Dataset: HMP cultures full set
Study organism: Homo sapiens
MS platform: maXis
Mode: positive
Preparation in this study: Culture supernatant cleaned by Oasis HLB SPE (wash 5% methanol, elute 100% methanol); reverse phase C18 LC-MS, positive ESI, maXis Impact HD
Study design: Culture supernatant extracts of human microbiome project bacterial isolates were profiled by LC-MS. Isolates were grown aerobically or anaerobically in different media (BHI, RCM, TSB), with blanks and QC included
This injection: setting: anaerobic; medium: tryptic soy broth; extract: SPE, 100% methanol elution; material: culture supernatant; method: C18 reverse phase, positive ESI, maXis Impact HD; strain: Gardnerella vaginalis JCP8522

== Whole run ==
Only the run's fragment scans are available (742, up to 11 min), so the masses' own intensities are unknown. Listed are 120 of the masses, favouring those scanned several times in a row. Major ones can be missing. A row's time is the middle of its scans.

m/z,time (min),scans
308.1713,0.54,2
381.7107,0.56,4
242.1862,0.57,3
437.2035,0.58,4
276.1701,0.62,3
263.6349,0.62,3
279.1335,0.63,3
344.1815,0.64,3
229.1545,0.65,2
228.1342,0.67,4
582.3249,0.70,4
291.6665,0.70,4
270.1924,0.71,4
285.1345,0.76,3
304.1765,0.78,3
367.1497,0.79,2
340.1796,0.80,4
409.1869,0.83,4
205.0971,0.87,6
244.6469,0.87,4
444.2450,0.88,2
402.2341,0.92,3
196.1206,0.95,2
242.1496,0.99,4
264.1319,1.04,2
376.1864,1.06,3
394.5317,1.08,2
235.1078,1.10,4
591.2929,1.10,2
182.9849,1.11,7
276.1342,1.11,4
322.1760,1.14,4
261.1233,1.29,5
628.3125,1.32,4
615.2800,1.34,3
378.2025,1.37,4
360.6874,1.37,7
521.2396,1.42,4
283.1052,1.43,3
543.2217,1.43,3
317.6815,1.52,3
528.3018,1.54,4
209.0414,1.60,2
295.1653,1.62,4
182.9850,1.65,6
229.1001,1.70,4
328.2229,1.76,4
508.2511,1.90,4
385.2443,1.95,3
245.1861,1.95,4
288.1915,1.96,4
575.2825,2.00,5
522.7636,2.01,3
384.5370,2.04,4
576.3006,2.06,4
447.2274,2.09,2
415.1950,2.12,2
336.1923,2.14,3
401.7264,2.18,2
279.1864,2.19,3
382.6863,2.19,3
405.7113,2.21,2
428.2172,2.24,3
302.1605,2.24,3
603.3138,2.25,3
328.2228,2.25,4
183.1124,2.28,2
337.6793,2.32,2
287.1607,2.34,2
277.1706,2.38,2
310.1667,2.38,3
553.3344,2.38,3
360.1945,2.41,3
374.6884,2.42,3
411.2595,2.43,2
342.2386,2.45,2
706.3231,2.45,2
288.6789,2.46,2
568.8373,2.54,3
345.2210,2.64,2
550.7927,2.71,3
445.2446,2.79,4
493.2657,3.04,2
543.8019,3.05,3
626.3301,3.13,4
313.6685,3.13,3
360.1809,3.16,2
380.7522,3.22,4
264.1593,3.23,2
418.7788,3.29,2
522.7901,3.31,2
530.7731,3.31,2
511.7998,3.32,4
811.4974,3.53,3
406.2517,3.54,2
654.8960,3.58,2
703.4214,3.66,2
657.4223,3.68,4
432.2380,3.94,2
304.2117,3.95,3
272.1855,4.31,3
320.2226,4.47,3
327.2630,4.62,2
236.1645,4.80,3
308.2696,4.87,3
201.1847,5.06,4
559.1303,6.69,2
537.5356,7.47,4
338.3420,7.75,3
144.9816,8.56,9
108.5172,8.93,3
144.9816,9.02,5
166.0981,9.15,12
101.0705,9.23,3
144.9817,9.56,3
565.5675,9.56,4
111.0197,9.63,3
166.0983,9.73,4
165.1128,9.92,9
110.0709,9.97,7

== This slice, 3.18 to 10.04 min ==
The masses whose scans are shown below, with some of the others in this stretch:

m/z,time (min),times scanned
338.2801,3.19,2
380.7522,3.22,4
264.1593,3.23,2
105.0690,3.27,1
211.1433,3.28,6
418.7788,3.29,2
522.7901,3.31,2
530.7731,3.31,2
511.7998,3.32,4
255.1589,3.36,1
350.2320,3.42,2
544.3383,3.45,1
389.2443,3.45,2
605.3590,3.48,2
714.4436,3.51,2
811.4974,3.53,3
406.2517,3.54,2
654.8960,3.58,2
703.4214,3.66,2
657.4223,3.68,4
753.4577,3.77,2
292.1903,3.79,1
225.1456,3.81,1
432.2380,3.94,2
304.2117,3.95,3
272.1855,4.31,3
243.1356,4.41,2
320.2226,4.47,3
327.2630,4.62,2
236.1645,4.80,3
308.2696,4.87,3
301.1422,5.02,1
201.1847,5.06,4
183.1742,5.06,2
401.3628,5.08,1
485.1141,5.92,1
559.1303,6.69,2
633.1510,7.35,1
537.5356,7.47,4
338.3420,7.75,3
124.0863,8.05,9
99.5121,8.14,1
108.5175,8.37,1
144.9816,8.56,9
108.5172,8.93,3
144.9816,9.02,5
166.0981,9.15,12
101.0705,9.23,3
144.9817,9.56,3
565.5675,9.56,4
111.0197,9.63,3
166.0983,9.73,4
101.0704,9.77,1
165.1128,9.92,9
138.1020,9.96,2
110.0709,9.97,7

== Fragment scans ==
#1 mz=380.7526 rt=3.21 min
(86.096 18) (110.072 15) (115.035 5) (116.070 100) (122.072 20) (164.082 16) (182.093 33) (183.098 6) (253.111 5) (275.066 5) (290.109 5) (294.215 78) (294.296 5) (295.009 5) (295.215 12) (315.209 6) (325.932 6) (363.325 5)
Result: Fragments with one fitting formula: 116.070 C5H10NO2+, 86.096 C5H12N+. Often a marker: 86.096 (leucine or isoleucine immonium); isomers are possible. Formula: undetermined. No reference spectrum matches.

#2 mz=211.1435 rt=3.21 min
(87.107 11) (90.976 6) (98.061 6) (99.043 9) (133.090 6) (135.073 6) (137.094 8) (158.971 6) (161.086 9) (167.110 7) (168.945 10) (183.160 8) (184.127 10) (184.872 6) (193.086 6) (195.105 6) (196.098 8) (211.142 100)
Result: The ion is C11H19N2O2+. A better scan would help confirm this.

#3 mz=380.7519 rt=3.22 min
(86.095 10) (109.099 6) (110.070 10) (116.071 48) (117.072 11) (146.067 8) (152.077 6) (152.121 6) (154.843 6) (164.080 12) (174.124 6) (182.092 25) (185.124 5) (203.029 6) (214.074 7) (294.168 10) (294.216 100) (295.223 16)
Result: Fragments with one fitting formula: 116.071 C5H10NO2+, 86.095 C5H12N+. Formula: undetermined. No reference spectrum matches.

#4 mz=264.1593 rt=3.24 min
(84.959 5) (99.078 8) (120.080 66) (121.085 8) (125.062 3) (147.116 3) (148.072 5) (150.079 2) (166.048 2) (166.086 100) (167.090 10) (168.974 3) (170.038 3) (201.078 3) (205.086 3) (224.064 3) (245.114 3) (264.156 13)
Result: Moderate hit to Phe-C6:0, c1cccc(CC(NC(=O)CCCCC)C(=O)O)c1; C15H21NO3 as [M+H]+. The formula is firmer than the structure.
Peak formulas, by exact mass:
120.080 C8H10N+
166.086 C9H12NO2+ (loss of C6H10O)
264.156 C15H22NO3+ precursor

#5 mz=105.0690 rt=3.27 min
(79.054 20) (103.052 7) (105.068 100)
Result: The ion is C8H9+.
Peak formulas, by exact mass:
79.054 C6H7+ (loss of C2H2)
Possible structures for C8H10O [M+H-H2O]+ (probability):
1-Phenylethanol, CC(O)c1ccccc1, p=25%
1-ethenylcyclohexa-2,4-dien-1-ol, C=CC1(O)C=CC=CC1, p=4%
something else, p=71%

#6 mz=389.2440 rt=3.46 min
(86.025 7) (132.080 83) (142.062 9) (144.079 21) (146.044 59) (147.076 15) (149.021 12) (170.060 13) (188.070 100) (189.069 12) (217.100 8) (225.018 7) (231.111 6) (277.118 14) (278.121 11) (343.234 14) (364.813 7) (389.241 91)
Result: Likely formula C22H32N2O4 ([M+H]+, ion C22H33N2O4+). Class: Carboxylic acids and derivatives.
Peak formulas, by exact mass:
132.080 C9H10N+
144.079 C10H10N+
146.044 C5H8NO4+
147.076 C5H11N2O3+
170.060 C11H8NO+
188.070 C11H10NO2+
189.069 C15H9+
231.111 C13H15N2O2+
277.118 C14H17N2O4+
343.234 C21H31N2O2+ (loss of CH2O2)
389.241 C22H33N2O4+ precursor
Possible structures for C22H32N2O4 [M+H]+ (probability):
CCCCCCCCOC(=O)CCNC(Cc1c[nH]c2ccccc12)C(=O)O (in silico), p=9%
CCCCC(CC)COC(=O)CCNC(Cc1c[nH]c2ccccc12)C(=O)O (in silico), p=8%
something else, p=83%

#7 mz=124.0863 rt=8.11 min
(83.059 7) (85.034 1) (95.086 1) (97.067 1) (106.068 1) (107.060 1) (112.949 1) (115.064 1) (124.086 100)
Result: The ion is C6H10N3+.
Peak formulas, by exact mass:
83.059 C4H7N2+ (loss of C2H3N)
107.060 C6H7N2+ (loss of NH3)
124.086 C6H10N3+ precursor

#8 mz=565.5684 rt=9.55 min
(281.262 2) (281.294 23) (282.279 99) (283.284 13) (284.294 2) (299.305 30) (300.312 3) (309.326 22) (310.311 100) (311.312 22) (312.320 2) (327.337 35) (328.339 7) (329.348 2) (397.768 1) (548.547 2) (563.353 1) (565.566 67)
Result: [M+H]+ of C36H72N2O2; probably N-[2-(hexadecanoylamino)ethyl]octadecanamide, CCCCCCCCCCCCCCCCCC(=O)NCCNC(=O)CCCCCCCCCCCCCCC or a near isomer. Class: Fatty Acyls.
Peak formulas, by exact mass:
281.294 C18H37N2+
282.279 C18H36NO+
299.305 C18H39N2O+
309.326 C20H41N2+
310.311 C20H40NO+
327.337 C20H43N2O+
565.566 C36H73N2O2+ precursor

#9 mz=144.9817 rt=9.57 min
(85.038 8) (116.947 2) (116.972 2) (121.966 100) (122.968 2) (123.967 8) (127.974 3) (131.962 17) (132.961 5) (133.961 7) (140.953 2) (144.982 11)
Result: Likely inorganic or metal-containing ion.

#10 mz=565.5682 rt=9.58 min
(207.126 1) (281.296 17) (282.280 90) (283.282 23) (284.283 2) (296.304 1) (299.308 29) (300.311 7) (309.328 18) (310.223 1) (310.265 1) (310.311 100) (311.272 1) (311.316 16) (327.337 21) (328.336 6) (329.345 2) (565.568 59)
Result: [M+H]+ of C36H72N2O2; probably N-[2-(hexadecanoylamino)ethyl]octadecanamide, CCCCCCCCCCCCCCCCCC(=O)NCCNC(=O)CCCCCCCCCCCCCCC or a near isomer. Class: Fatty Acyls.
Peak formulas, by exact mass:
281.296 C18H37N2+
282.280 C18H36NO+
310.311 C20H40NO+
327.337 C20H43N2O+
565.568 C36H73N2O2+ precursor

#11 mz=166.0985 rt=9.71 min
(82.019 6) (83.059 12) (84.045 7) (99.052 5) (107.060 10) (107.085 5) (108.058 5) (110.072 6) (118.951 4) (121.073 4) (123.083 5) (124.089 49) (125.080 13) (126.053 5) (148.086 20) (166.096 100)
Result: Ion formula probably C8H12N3O+. A better scan would help confirm this.

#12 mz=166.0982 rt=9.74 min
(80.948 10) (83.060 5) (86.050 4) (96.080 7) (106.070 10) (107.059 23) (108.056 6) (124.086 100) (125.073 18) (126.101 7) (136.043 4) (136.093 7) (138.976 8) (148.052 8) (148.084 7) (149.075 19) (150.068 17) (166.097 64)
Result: Ion formula probably C8H12N3O+.
Peak formulas, by exact mass:
83.060 C4H7N2+ (loss of C4H5NO)
96.080 C6H10N+ (loss of C2H2N2O)
107.059 C6H7N2+ (loss of C2H5NO)
124.086 C6H10N3+ (loss of C2H2O)
166.097 C8H12N3O+ precursor
Possible structures for C8H11N3O [M+H]+ (probability):
CC(=O)Nc1nc(N)ccc1C (in silico), p=7%
CC(=O)Nc1c(N)cccc1N (in silico), p=3%
something else, p=90%

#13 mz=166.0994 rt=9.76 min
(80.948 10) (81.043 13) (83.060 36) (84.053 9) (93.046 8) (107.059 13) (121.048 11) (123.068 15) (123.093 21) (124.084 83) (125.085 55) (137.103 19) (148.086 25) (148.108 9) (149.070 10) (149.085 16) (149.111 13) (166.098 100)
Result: Mass differences fit HNCO to 123.093. Formula: undetermined. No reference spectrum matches.

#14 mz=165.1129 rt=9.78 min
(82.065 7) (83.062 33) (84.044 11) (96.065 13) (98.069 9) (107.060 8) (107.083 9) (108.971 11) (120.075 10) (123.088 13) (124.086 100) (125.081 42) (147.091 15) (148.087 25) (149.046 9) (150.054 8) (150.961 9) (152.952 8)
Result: Mass differences fit NH3 to 148.087. Fragments with one fitting formula: 107.060 C6H7N2+, 82.065 C5H8N+. Formula: undetermined. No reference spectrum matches.

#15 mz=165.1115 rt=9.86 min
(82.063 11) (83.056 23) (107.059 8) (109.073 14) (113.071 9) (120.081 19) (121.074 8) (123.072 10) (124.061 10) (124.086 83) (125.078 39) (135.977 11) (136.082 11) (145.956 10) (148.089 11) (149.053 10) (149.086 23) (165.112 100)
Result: Ion formula probably C6H14N4Na+. Another ion of the same compound would help confirm this.

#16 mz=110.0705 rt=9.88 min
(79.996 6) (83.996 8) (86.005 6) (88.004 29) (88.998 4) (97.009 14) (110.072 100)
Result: Ion formula probably C5H8N3+.

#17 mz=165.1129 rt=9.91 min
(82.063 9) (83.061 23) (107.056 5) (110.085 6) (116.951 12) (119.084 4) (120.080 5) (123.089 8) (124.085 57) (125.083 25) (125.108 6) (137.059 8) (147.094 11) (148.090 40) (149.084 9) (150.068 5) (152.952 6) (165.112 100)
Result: The ion is C8H13N4+. A better scan would help confirm this.

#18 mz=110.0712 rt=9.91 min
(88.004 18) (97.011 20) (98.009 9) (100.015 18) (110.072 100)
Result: Likely formula C5H7N3 ([M+H]+, ion C5H8N3+).

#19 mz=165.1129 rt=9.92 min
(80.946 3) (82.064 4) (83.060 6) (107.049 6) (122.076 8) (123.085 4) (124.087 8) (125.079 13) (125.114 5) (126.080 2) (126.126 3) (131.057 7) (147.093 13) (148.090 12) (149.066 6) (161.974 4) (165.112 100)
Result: Ion formula probably C8H13N4+.

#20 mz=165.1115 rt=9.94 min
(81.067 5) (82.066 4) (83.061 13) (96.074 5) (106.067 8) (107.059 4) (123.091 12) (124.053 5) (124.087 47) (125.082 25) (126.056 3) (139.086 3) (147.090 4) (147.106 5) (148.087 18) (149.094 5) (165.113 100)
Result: Fragments with one fitting formula: 123.091 C7H11N2+, 82.066 C5H8N+. Formula: undetermined. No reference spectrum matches.

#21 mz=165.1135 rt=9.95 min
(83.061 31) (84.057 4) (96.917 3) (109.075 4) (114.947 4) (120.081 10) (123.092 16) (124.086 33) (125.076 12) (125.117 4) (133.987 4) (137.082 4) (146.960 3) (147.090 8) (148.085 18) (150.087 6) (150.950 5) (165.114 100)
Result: The ion is C8H13N4+. A better scan would help confirm this.
Peak formulas, by exact mass:
83.061 C4H7N2+ (loss of C4H6N2)
109.075 C6H9N2+ (loss of C2H4N2)
123.092 C7H11N2+ (loss of CH2N2)
124.086 C6H10N3+ (loss of C2H3N)
137.082 C6H9N4+ (loss of C2H4)
165.114 C8H13N4+ precursor

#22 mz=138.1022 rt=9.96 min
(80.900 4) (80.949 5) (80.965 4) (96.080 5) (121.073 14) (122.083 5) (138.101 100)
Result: Likely formula C7H11N3 ([M+H]+, ion C7H12N3+).

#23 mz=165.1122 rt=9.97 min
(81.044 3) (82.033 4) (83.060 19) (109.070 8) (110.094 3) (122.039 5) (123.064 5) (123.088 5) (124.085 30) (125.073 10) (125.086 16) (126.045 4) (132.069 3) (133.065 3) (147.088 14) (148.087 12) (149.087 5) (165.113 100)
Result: The ion is C8H13N4+. A better scan would help confirm this.

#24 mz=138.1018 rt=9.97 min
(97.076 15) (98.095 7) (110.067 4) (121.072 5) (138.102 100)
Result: The ion is C7H12N3+.
Peak formulas, by exact mass:
97.076 C5H9N2+ (loss of C2H3N)
98.095 C6H12N+ (loss of CN2)
138.102 C7H12N3+ precursor

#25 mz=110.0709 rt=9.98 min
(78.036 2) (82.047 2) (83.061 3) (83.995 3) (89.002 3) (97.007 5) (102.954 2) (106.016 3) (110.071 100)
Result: Ion formula probably C5H8N3+.

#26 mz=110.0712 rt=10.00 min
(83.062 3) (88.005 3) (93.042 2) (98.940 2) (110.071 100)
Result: The ion is C5H8N3+. A better scan would help confirm this.

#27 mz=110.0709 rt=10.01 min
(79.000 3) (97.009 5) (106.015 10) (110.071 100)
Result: The ion is C5H8N3+. A better scan would help confirm this.

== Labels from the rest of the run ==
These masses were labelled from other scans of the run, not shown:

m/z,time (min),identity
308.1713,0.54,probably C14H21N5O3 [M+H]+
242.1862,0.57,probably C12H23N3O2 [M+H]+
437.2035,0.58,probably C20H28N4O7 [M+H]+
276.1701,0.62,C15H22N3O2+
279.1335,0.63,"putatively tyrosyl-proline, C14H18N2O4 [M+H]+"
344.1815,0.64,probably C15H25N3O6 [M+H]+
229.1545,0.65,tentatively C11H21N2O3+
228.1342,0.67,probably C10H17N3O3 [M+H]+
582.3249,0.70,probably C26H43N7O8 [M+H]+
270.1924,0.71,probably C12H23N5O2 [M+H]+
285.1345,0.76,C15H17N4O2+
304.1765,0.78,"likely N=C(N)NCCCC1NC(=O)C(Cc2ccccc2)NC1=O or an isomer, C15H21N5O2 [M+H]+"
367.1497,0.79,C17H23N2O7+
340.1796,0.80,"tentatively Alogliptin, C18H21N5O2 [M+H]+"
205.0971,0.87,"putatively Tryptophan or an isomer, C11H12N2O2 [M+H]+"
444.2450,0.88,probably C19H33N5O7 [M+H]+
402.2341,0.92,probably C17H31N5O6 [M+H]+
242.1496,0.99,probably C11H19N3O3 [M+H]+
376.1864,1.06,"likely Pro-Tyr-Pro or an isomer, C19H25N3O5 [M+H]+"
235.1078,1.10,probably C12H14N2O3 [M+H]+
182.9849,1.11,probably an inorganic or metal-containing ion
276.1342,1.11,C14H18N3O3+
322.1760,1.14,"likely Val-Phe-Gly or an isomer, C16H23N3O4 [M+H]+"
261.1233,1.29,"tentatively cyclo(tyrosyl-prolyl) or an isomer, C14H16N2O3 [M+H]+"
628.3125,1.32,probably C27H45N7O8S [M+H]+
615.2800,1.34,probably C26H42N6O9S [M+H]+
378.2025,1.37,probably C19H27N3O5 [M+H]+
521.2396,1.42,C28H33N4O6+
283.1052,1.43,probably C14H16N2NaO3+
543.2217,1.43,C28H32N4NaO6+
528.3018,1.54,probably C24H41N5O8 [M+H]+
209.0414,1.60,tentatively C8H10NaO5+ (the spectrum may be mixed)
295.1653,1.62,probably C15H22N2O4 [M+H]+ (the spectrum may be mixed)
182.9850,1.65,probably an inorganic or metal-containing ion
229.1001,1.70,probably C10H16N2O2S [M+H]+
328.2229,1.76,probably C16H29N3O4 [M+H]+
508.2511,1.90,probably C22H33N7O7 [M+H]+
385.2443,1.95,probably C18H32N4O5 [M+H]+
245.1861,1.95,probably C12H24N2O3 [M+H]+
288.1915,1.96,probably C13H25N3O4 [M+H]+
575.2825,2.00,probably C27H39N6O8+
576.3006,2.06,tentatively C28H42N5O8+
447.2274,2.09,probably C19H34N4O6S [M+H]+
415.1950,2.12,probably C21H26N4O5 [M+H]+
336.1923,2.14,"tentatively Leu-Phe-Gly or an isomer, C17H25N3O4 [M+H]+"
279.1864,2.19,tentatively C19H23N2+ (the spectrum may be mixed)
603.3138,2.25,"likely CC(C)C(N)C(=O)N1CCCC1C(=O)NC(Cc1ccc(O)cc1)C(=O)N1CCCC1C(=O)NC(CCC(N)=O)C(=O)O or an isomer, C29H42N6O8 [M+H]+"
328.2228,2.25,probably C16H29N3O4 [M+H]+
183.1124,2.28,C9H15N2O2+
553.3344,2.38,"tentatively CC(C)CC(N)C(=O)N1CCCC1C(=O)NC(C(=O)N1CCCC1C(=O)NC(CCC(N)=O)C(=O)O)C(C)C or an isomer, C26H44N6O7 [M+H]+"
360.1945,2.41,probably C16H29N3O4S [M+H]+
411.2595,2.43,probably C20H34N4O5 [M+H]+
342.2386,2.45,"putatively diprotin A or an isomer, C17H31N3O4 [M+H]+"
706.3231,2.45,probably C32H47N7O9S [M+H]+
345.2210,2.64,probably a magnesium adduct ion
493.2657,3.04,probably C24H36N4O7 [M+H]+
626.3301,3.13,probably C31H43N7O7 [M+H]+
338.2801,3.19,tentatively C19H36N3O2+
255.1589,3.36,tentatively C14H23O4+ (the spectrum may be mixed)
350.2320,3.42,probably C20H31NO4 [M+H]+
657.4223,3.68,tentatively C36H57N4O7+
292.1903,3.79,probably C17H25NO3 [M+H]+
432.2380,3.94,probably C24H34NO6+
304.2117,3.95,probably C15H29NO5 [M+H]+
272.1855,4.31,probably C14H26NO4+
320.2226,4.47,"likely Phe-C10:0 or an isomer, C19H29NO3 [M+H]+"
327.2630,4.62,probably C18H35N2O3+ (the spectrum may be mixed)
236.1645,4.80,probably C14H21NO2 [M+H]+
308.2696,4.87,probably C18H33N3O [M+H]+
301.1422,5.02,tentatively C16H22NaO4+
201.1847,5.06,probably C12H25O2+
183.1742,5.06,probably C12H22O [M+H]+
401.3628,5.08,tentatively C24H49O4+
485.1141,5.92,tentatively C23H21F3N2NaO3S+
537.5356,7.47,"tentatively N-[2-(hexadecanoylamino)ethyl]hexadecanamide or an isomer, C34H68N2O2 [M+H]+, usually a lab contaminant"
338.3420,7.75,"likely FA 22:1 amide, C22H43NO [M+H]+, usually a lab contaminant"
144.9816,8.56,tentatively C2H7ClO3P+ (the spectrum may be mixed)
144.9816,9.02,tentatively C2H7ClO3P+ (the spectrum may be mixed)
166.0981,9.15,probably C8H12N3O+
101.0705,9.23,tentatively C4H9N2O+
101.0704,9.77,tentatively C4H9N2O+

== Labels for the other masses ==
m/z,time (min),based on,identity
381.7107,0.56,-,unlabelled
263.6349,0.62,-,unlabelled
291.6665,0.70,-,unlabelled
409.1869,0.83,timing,probably [2M+H]+ of the molecule that gives 205.0971 (putatively Tryptophan or an isomer)
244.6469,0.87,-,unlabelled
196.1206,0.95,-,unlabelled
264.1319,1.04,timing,probably [M+Na]+ of the molecule that gives 242.1496 (C11H19N3O3)
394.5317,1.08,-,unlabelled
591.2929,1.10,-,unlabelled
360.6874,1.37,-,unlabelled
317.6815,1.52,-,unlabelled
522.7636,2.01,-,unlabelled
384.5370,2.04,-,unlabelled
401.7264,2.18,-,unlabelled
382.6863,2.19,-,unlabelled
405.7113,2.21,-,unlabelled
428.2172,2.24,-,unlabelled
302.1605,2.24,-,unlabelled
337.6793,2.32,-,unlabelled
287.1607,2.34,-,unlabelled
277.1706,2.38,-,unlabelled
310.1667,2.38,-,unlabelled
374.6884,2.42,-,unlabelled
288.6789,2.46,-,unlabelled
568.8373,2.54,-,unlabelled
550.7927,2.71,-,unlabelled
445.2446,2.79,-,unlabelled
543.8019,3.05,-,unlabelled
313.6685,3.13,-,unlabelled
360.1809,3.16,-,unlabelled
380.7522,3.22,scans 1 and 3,unlabelled
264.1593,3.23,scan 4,"tentatively Phe-C6:0 or an isomer, C15H21NO3 [M+H]+"
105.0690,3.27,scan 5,C8H9+
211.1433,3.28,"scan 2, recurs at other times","probably C11H19N2O2+ (perhaps background, or a peak's tail)"
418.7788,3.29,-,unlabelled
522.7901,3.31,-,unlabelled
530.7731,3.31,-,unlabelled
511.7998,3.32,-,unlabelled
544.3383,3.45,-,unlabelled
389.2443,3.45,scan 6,probably C22H32N2O4 [M+H]+
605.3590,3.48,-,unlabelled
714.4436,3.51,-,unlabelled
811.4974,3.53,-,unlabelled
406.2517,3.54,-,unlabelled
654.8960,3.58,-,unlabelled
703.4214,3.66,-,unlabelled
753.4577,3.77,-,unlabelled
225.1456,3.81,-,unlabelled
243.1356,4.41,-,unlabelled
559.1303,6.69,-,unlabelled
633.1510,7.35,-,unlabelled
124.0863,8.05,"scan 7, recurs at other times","C6H10N3+ (perhaps background, or a peak's tail)"
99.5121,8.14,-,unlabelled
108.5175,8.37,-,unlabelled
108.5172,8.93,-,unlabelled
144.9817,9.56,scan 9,probably an inorganic or metal-containing ion
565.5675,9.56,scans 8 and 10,"likely N-[2-(hexadecanoylamino)ethyl]octadecanamide or an isomer, C36H72N2O2 [M+H]+, usually a lab contaminant"
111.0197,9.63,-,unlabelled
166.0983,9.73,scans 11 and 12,tentatively C8H12N3O+
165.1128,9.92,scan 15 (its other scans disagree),tentatively C6H14N4Na+
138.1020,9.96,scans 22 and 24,probably C7H11N3 [M+H]+
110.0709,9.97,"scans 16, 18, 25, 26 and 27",probably C5H7N3 [M+H]+

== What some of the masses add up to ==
- At 0.87 min, 2 masses probably come from one molecule, putatively Tryptophan or an isomer (C11H12N2O2): 205.0971 [M+H]+ and 409.1869 [2M+H]+.
- At 0.99 min, 2 masses probably come from one molecule, C11H19N3O3: 242.1496 [M+H]+ and 264.1319 [M+Na]+.